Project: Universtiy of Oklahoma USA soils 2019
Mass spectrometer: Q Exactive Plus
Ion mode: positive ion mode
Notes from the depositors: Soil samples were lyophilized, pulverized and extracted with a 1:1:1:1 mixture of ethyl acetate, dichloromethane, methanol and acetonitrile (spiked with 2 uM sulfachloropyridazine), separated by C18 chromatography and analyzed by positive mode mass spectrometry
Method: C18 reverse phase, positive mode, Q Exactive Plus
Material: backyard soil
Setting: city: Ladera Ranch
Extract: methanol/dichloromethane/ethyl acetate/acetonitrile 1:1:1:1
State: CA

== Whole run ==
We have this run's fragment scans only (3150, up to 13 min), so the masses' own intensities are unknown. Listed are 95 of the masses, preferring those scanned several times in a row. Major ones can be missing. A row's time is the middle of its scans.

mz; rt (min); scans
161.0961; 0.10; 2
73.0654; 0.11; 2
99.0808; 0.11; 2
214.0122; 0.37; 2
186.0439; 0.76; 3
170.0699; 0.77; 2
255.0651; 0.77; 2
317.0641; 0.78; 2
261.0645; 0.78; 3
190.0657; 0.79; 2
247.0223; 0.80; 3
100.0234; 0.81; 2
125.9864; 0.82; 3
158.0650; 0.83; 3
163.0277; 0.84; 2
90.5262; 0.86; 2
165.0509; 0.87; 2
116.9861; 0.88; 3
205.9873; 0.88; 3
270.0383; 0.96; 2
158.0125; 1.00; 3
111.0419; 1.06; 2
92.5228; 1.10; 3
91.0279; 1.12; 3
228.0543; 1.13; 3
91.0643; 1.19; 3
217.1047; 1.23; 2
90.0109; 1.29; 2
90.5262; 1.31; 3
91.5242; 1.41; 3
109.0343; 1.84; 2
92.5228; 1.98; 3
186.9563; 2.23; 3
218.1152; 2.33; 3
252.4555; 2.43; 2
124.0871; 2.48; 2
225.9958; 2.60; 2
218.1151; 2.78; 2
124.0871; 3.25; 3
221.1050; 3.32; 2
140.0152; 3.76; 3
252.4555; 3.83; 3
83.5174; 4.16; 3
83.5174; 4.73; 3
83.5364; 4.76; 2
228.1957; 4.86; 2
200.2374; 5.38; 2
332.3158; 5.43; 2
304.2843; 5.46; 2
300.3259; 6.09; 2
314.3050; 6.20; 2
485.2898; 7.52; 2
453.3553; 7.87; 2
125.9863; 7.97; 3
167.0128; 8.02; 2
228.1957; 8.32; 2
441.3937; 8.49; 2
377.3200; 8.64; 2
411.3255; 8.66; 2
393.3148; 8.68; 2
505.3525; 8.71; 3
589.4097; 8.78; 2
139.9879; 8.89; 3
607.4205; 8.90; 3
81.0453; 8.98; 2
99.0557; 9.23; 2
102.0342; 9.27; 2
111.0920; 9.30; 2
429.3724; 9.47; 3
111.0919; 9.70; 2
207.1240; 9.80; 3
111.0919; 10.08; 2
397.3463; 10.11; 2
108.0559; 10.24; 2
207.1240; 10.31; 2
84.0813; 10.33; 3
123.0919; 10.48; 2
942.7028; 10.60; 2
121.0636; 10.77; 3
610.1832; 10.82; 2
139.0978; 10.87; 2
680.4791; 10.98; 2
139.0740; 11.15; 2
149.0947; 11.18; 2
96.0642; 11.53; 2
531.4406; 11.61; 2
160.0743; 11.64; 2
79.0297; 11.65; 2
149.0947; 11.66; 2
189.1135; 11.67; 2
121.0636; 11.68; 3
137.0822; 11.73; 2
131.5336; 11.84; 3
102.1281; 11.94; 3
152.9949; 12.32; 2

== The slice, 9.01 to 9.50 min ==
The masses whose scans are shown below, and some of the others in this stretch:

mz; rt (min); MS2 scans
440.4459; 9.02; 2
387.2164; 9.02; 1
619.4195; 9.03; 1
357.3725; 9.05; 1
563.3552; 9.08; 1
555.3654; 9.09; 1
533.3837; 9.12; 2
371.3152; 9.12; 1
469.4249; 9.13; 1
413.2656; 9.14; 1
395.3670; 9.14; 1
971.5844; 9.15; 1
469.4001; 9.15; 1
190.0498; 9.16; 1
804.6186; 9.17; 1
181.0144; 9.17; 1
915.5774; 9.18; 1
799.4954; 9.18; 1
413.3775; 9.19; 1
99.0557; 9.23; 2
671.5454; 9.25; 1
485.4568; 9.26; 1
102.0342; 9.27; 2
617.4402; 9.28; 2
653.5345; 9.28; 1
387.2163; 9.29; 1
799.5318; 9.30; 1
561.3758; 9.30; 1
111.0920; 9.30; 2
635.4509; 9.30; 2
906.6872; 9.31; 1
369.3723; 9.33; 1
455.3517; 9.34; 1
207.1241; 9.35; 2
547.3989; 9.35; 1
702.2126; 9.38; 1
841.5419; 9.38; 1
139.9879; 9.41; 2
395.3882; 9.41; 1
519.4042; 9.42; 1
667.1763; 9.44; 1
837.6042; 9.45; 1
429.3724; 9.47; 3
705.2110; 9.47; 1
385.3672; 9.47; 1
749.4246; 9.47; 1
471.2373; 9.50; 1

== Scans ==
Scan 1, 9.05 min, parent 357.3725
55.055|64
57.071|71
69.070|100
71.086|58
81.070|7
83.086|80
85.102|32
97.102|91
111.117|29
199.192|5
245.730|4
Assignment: Ion C23H49O2+, likely [M+H]+ of C23H48O2; structure open. Estimated probability 0.79.
Ranked candidates for C23H48O2 [M+H]+: tricosane-1,13-diol, CCCCCCCCCCC(O)CCCCCCCCCCCCO: 0.09 | tricosane-1,12-diol, CCCCCCCCCCCC(O)CCCCCCCCCCCO: 0.08 | tricosane-1,23-diol, OCCCCCCCCCCCCCCCCCCCCCCCO: 0.04 | none of these: 0.79
Assigned peaks: 55.055: C4H7+ | 57.071: C4H9+ | 69.070: C5H9+ | 71.086: C5H11+ | 81.070: C6H9+ | 83.086: C6H11+ | 85.102: C6H13+ | 97.102: C7H13+ | 111.117: C8H15+

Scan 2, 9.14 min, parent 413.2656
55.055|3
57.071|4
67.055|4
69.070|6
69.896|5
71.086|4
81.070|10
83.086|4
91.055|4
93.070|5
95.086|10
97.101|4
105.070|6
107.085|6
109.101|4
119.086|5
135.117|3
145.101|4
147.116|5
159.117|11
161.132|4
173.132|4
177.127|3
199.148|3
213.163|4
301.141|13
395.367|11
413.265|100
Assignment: Ion C24H38NaO4+, likely [M+Na]+ of C24H38O4; structure open. Estimated probability 0.92.
Assigned peaks: 55.055: C4H7+ | 57.071: C4H9+ | 67.055: C5H7+ | 69.070: C5H9+ | 71.086: C5H11+ | 81.070: C6H9+ | 83.086: C6H11+ | 91.055: C7H7+ | 93.070: C7H9+ | 95.086: C7H11+ | 97.101: C7H13+ | 105.070: C8H9+ | 107.085: C8H11+ | 109.101: C8H13+ | 119.086: C9H11+ | 135.117: C10H15+ | 145.101: C11H13+ | 147.116: C11H15+ | 159.117: C12H15+ | 161.132: C12H17+ | 173.132: C13H17+ | 177.127: C12H17O+ | 199.148: C15H19+ | 213.163: C16H21+ | 301.141: C16H22NaO4+ loss of C8H16 | 413.265: C24H38NaO4+ precursor

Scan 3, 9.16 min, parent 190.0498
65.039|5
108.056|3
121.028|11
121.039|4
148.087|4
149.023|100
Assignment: Composition C10H8NO3+; not identified further. Estimated probability 0.99.
Assigned peaks: 65.039: C5H5+ loss of C5H3NO3 | 121.028: C7H5O2+ loss of C3H3NO | 149.023: C8H5O3+ loss of C2H3N

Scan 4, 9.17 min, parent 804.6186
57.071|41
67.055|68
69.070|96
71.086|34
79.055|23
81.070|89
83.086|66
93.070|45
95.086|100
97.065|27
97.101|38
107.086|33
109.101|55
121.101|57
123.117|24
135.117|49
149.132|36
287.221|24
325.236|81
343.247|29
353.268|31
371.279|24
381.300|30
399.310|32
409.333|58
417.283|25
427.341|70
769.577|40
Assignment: Ion formula probably C44H86NO11+. Estimated probability 0.70.
Assigned peaks: 57.071: C4H9+ | 67.055: C5H7+ | 69.070: C5H9+ | 71.086: C5H11+ | 79.055: C6H7+ | 81.070: C6H9+ | 83.086: C6H11+ | 93.070: C7H9+ | 95.086: C7H11+ | 97.065: C6H9O+ | 97.101: C7H13+ | 107.086: C8H11+ | 109.101: C8H13+ | 121.101: C9H13+ | 123.117: C9H15+ | 135.117: C10H15+ | 149.132: C11H17+ | 287.221: C16H31O4+ | 325.236: C19H33O4+ | 343.247: C19H35O5+ | 353.268: C21H37O4+ | 371.279: C21H39O5+ | 381.300: C23H41O4+ | 399.310: C23H43O5+ | 409.333: C25H45O4+ | 417.283: C22H41O7+ | 427.341: C25H47O5+

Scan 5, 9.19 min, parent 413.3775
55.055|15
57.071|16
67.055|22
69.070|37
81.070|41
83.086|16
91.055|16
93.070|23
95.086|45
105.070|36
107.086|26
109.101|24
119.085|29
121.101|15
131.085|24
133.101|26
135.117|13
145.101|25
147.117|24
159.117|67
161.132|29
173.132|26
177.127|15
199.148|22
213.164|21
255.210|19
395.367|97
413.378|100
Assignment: Composition C29H49O+; not identified further. Estimated probability 1.00. Class: Steroids and steroid derivatives.
Assigned peaks: 55.055: C4H7+ | 57.071: C4H9+ | 67.055: C5H7+ | 69.070: C5H9+ | 81.070: C6H9+ | 83.086: C6H11+ | 91.055: C7H7+ | 93.070: C7H9+ | 95.086: C7H11+ | 105.070: C8H9+ | 107.086: C8H11+ | 109.101: C8H13+ | 119.085: C9H11+ | 121.101: C9H13+ | 131.085: C10H11+ | 133.101: C10H13+ | 135.117: C10H15+ | 145.101: C11H13+ | 147.117: C11H15+ | 159.117: C12H15+ | 161.132: C12H17+ | 173.132: C13H17+ | 177.127: C12H17O+ | 199.148: C15H19+ | 213.164: C16H21+ | 255.210: C19H27+ loss of C10H22O | 395.367: C29H47+ loss of H2O | 413.378: C29H49O+ precursor

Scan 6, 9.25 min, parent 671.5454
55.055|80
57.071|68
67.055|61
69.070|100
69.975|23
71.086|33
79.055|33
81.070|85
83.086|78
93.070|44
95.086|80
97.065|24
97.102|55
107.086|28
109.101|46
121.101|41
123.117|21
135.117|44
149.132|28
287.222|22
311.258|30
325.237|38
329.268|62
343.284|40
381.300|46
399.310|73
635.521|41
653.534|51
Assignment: Ion formula probably C39H75O8+.
Assigned peaks: 55.055: C4H7+ | 57.071: C4H9+ | 67.055: C5H7+ | 69.070: C5H9+ | 71.086: C5H11+ | 79.055: C6H7+ | 81.070: C6H9+ | 83.086: C6H11+ | 93.070: C7H9+ | 95.086: C7H11+ | 97.065: C6H9O+ | 97.102: C7H13+ | 107.086: C8H11+ | 109.101: C8H13+ | 121.101: C9H13+ | 123.117: C9H15+ | 135.117: C10H15+ | 149.132: C11H17+ | 287.222: C16H31O4+ | 311.258: C19H35O3+ | 325.237: C19H33O4+ | 329.268: C19H37O4+ | 343.284: C20H39O4+ | 381.300: C23H41O4+ | 399.310: C23H43O5+ | 653.534: C39H73O7+ loss of H2O

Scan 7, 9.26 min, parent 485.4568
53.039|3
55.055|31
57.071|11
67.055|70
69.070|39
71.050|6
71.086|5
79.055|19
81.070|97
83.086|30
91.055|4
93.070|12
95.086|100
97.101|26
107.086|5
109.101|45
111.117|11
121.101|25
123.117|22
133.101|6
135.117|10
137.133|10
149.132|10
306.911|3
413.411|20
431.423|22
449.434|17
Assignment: Ion C30H61O4+, likely [M+H]+ of C30H60O4; structure open. Estimated probability 0.98.
Ranked candidates for C30H60O4 [M+H]+: 2-[1,2,2-tris(2-hydroxyethyl)cyclodocosyl]ethanol, OCCC1(CCO)CCCCCCCCCCCCCCCCCCCCC1(CCO)CCO: 0.26 | [1,2,2-tris(hydroxymethyl)cyclohexacosyl]methanol, OCC1(CO)CCCCCCCCCCCCCCCCCCCCCCCCC1(CO)CO: 0.05 | cyclotriacontane-1,1,2,2-tetrol, OC1(O)CCCCCCCCCCCCCCCCCCCCCCCCCCCCC1(O)O: 0.05 | none of these: 0.64
Assigned peaks: 55.055: C4H7+ | 57.071: C4H9+ | 67.055: C5H7+ | 69.070: C5H9+ | 71.050: C4H7O+ | 71.086: C5H11+ | 79.055: C6H7+ | 81.070: C6H9+ | 83.086: C6H11+ | 91.055: C7H7+ | 93.070: C7H9+ | 95.086: C7H11+ | 97.101: C7H13+ | 107.086: C8H11+ | 109.101: C8H13+ | 111.117: C8H15+ | 121.101: C9H13+ | 123.117: C9H15+ | 133.101: C10H13+ | 135.117: C10H15+ | 137.133: C10H17+ | 149.132: C11H17+ | 449.434: C30H57O2+ loss of 2 H2O

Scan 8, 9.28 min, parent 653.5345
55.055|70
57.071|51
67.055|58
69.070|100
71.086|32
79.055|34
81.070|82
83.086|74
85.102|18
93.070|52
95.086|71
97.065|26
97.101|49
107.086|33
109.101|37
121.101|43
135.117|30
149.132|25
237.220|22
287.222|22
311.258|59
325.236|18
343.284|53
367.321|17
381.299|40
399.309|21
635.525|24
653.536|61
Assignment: Ion formula probably C39H73O7+. Estimated probability 0.90. Class: Glycerolipids.
Assigned peaks: 55.055: C4H7+ | 57.071: C4H9+ | 67.055: C5H7+ | 69.070: C5H9+ | 71.086: C5H11+ | 79.055: C6H7+ | 81.070: C6H9+ | 83.086: C6H11+ | 85.102: C6H13+ | 93.070: C7H9+ | 95.086: C7H11+ | 97.065: C6H9O+ | 97.101: C7H13+ | 107.086: C8H11+ | 109.101: C8H13+ | 121.101: C9H13+ | 135.117: C10H15+ | 149.132: C11H17+ | 237.220: C16H29O+ | 287.222: C16H31O4+ | 311.258: C19H35O3+ | 325.236: C19H33O4+ | 343.284: C20H39O4+ | 367.321: C23H43O3+ | 381.299: C23H41O4+ | 399.309: C23H43O5+ | 635.525: C39H71O6+ loss of H2O | 653.536: C39H73O7+ precursor

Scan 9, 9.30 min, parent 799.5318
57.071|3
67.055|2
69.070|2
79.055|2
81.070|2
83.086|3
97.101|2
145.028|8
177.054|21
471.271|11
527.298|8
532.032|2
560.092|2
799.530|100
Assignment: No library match. No formula scored well. By mass alone: 97.101 C7H13+, 83.086 C6H11+, 81.070 C6H9+, 69.070 C5H9+, 67.055 C5H7+, 57.071 C4H9+.

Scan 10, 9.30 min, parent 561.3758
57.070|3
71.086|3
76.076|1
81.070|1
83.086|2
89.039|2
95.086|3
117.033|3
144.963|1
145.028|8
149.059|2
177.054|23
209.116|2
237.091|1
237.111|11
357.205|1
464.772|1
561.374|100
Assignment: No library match. No formula scored well. By mass alone: 95.086 C7H11+, 89.039 C7H5+, 83.086 C6H11+, 81.070 C6H9+, 76.076 C3H10NO+, 71.086 C5H11+, 57.070 C4H9+.

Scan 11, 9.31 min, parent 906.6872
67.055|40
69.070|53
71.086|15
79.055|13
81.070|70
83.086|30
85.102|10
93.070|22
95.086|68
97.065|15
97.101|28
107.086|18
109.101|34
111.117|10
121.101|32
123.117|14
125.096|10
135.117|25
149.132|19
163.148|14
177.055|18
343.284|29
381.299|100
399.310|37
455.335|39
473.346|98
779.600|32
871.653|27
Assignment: Ion formula probably C49H96NO13+. Estimated probability 0.57.
Assigned peaks: 67.055: C5H7+ | 69.070: C5H9+ | 71.086: C5H11+ | 79.055: C6H7+ | 81.070: C6H9+ | 83.086: C6H11+ | 85.102: C6H13+ | 93.070: C7H9+ | 95.086: C7H11+ | 97.065: C6H9O+ | 97.101: C7H13+ | 107.086: C8H11+ | 109.101: C8H13+ | 111.117: C8H15+ | 121.101: C9H13+ | 123.117: C9H15+ | 125.096: C8H13O+ | 135.117: C10H15+ | 149.132: C11H17+ | 163.148: C12H19+ | 177.055: C10H9O3+ | 343.284: C20H39O4+ | 381.299: C23H41O4+ | 399.310: C23H43O5+ | 455.335: C26H47O6+ | 473.346: C26H49O7+ | 871.653: C49H91O12+ loss of H2O + NH3

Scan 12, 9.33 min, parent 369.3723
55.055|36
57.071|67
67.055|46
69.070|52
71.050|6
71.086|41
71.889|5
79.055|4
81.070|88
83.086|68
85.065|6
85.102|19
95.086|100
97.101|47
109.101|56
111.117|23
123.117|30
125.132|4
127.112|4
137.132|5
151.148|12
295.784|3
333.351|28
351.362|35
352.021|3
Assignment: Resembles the [M+H]+ spectrum of FA 22:1 (m/z 339.3258); the precursor differs by +C2H6. (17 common, 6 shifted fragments) Formula C24H48O2, [M+H]+.
Assigned peaks: 55.055: C4H7+ | 57.071: C4H9+ | 67.055: C5H7+ | 69.070: C5H9+ | 71.050: C4H7O+ | 71.086: C5H11+ | 79.055: C6H7+ | 81.070: C6H9+ | 83.086: C6H11+ | 85.065: C5H9O+ | 85.102: C6H13+ | 95.086: C7H11+ | 97.101: C7H13+ | 109.101: C8H13+ | 111.117: C8H15+ | 123.117: C9H15+ | 125.132: C9H17+ | 127.112: C8H15O+ | 137.132: C10H17+ | 151.148: C11H19+ | 333.351: C24H45+ loss of 2 H2O | 351.362: C24H47O+ loss of H2O

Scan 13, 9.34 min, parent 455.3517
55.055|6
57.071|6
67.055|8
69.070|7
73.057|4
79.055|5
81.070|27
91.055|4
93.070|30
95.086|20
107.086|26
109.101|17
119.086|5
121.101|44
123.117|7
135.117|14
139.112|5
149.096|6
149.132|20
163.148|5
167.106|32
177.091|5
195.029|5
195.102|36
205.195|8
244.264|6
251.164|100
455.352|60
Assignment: Composition C30H47O3+; not identified further. Estimated probability 1.00.
Assigned peaks: 55.055: C4H7+ | 57.071: C4H9+ | 67.055: C5H7+ | 69.070: C5H9+ | 79.055: C6H7+ | 81.070: C6H9+ | 91.055: C7H7+ | 93.070: C7H9+ | 95.086: C7H11+ | 107.086: C8H11+ | 109.101: C8H13+ | 119.086: C9H11+ | 121.101: C9H13+ | 123.117: C9H15+ | 135.117: C10H15+ | 139.112: C9H15O+ | 149.096: C10H13O+ | 149.132: C11H17+ | 163.148: C12H19+ | 167.106: C10H15O2+ | 177.091: C11H13O2+ | 195.102: C11H15O3+ | 205.195: C15H25+ | 251.164: C15H23O3+ | 455.352: C30H47O3+ precursor

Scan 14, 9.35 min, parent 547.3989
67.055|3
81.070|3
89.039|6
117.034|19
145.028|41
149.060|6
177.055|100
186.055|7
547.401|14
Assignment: Composition C33H55O6+; not identified further. Estimated probability 0.99. Class: Cinnamic acids and derivatives.
Assigned peaks: 89.039: C7H5+ | 117.034: C8H5O+ | 145.028: C9H5O2+ | 149.060: C9H9O2+ | 177.055: C10H9O3+ | 547.401: C33H55O6+ precursor

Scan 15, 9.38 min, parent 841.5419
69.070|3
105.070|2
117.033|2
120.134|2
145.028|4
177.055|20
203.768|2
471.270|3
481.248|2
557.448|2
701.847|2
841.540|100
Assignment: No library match. No formula scored well. By mass alone: 105.070 C8H9+, 69.070 C5H9+.

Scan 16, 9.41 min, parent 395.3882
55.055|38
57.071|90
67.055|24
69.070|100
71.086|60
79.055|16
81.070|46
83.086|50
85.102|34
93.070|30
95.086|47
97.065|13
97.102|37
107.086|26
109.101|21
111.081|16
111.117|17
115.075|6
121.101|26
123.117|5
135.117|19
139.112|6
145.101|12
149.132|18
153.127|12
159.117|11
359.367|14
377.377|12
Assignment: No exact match. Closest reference: FA 22:1 ([M+H]+ 339.3258), shifted by +56.0626 (+C4H8). (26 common, 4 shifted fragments) Likely C26H50O2, observed as [M+H]+. Reads as C4H8 more (longer chain). Treat the relationship as a lead only.
Assigned peaks: 55.055: C4H7+ | 57.071: C4H9+ | 67.055: C5H7+ | 69.070: C5H9+ | 71.086: C5H11+ | 79.055: C6H7+ | 81.070: C6H9+ | 83.086: C6H11+ | 85.102: C6H13+ | 93.070: C7H9+ | 95.086: C7H11+ | 97.065: C6H9O+ | 97.102: C7H13+ | 107.086: C8H11+ | 109.101: C8H13+ | 111.081: C7H11O+ | 111.117: C8H15+ | 121.101: C9H13+ | 123.117: C9H15+ | 135.117: C10H15+ | 139.112: C9H15O+ | 149.132: C11H17+ | 153.127: C10H17O+ | 359.367: C26H47+ loss of 2 H2O | 377.377: C26H49O+ loss of H2O

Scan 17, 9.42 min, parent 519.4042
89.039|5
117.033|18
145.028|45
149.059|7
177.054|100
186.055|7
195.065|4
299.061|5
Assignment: Ion C32H55O5+, likely [M+H]+ of C32H54O5; structure open. Estimated probability 0.99. Class: Cinnamic acids and derivatives.
Ranked candidates for C32H54O5 [M+H]+: COc1cc(C=CC(=O)OCCCCCCCCCCCCCCCCCCCCCCO)ccc1O (in silico): 0.20 | none of these: 0.80
Assigned peaks: 89.039: C7H5+ | 117.033: C8H5O+ | 145.028: C9H5O2+ | 149.059: C9H9O2+ | 177.054: C10H9O3+

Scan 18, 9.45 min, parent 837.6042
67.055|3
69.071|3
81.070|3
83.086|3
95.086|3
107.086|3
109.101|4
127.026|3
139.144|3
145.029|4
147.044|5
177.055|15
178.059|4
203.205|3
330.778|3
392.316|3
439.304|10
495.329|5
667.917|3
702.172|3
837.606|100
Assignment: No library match. No formula scored well. By mass alone: 109.101 C8H13+, 107.086 C8H11+, 95.086 C7H11+, 83.086 C6H11+, 81.070 C6H9+, 69.071 C5H9+, 67.055 C5H7+.

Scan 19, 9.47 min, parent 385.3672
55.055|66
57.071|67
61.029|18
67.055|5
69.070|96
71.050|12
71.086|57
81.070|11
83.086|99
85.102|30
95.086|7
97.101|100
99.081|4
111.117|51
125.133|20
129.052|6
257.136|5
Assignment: Ion C24H49O3+, likely [M+H]+ of C24H48O3; structure open. Estimated probability 0.79. Class: Fatty Acyls.
Ranked candidates for C24H48O3 [M+H]+: 3-(4,8,12,16-tetramethylheptadec-3-enoxy)propane-1,2-diol, CC(=CCCOCC(O)CO)CCCC(C)CCCC(C)CCCC(C)C: 0.14 | 2-hydroxydocosyl acetate, CCCCCCCCCCCCCCCCCCCCC(O)COC(C)=O: 0.12 | CC(=O)OCCCCCCCCCCCCCCCCCCCCCCO (in silico): 0.07 | none of these: 0.67
Assigned peaks: 55.055: C4H7+ | 57.071: C4H9+ | 61.029: C2H5O2+ | 67.055: C5H7+ | 69.070: C5H9+ | 71.050: C4H7O+ | 71.086: C5H11+ | 81.070: C6H9+ | 83.086: C6H11+ | 85.102: C6H13+ | 95.086: C7H11+ | 97.101: C7H13+ | 99.081: C6H11O+ | 111.117: C8H15+ | 125.133: C9H17+

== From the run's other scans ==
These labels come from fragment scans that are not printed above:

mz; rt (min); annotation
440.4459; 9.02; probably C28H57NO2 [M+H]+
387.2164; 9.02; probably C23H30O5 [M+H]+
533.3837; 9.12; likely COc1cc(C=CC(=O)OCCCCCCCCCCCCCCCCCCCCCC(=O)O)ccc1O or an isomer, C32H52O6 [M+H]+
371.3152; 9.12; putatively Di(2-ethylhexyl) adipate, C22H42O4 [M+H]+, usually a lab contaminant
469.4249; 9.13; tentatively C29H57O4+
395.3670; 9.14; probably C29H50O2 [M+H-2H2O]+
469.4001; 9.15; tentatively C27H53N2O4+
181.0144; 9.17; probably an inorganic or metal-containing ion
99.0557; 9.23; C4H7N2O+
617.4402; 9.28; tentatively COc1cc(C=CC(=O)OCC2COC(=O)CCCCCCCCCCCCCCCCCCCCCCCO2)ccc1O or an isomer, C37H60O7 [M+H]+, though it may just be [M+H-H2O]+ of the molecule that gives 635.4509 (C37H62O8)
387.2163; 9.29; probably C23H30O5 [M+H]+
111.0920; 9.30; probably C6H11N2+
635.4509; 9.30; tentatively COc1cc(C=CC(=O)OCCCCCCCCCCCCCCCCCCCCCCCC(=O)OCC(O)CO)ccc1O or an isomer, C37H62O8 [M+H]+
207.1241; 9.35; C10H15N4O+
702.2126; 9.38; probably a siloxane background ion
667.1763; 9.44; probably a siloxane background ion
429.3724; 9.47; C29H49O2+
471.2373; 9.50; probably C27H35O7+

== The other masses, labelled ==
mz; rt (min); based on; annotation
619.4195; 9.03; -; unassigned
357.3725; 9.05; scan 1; probably C23H48O2 [M+H]+
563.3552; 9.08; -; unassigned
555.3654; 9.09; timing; probably [M+Na]+ of the molecule that gives 533.3837 (C32H52O6)
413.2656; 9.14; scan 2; probably C24H38O4 [M+Na]+
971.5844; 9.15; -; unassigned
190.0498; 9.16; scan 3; C10H8NO3+
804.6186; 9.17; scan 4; tentatively C44H86NO11+
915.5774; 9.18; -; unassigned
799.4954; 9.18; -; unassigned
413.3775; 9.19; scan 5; C29H49O+
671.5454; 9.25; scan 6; tentatively C39H75O8+
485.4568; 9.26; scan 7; probably C30H60O4 [M+H]+
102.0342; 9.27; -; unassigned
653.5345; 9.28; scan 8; tentatively C39H73O7+
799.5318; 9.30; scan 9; unassigned
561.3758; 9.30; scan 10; unassigned
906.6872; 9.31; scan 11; tentatively C49H96NO13+
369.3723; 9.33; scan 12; probably C24H48O2 [M+H]+
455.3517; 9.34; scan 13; C30H47O3+
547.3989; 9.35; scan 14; C33H55O6+
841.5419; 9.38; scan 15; unassigned
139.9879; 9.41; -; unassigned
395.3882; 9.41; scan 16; probably C26H50O2 [M+H]+
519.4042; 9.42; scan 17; probably C32H54O5 [M+H]+
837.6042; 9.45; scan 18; unassigned
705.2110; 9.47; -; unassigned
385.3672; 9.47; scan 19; probably C24H48O3 [M+H]+
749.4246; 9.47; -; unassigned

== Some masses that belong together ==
- At 9.12 min, 2 masses probably come from one molecule, likely COc1cc(C=CC(=O)OCCCCCCCCCCCCCCCCCCCCCC(=O)O)ccc1O or an isomer (C32H52O6): 533.3837 [M+H]+ and 555.3654 [M+Na]+.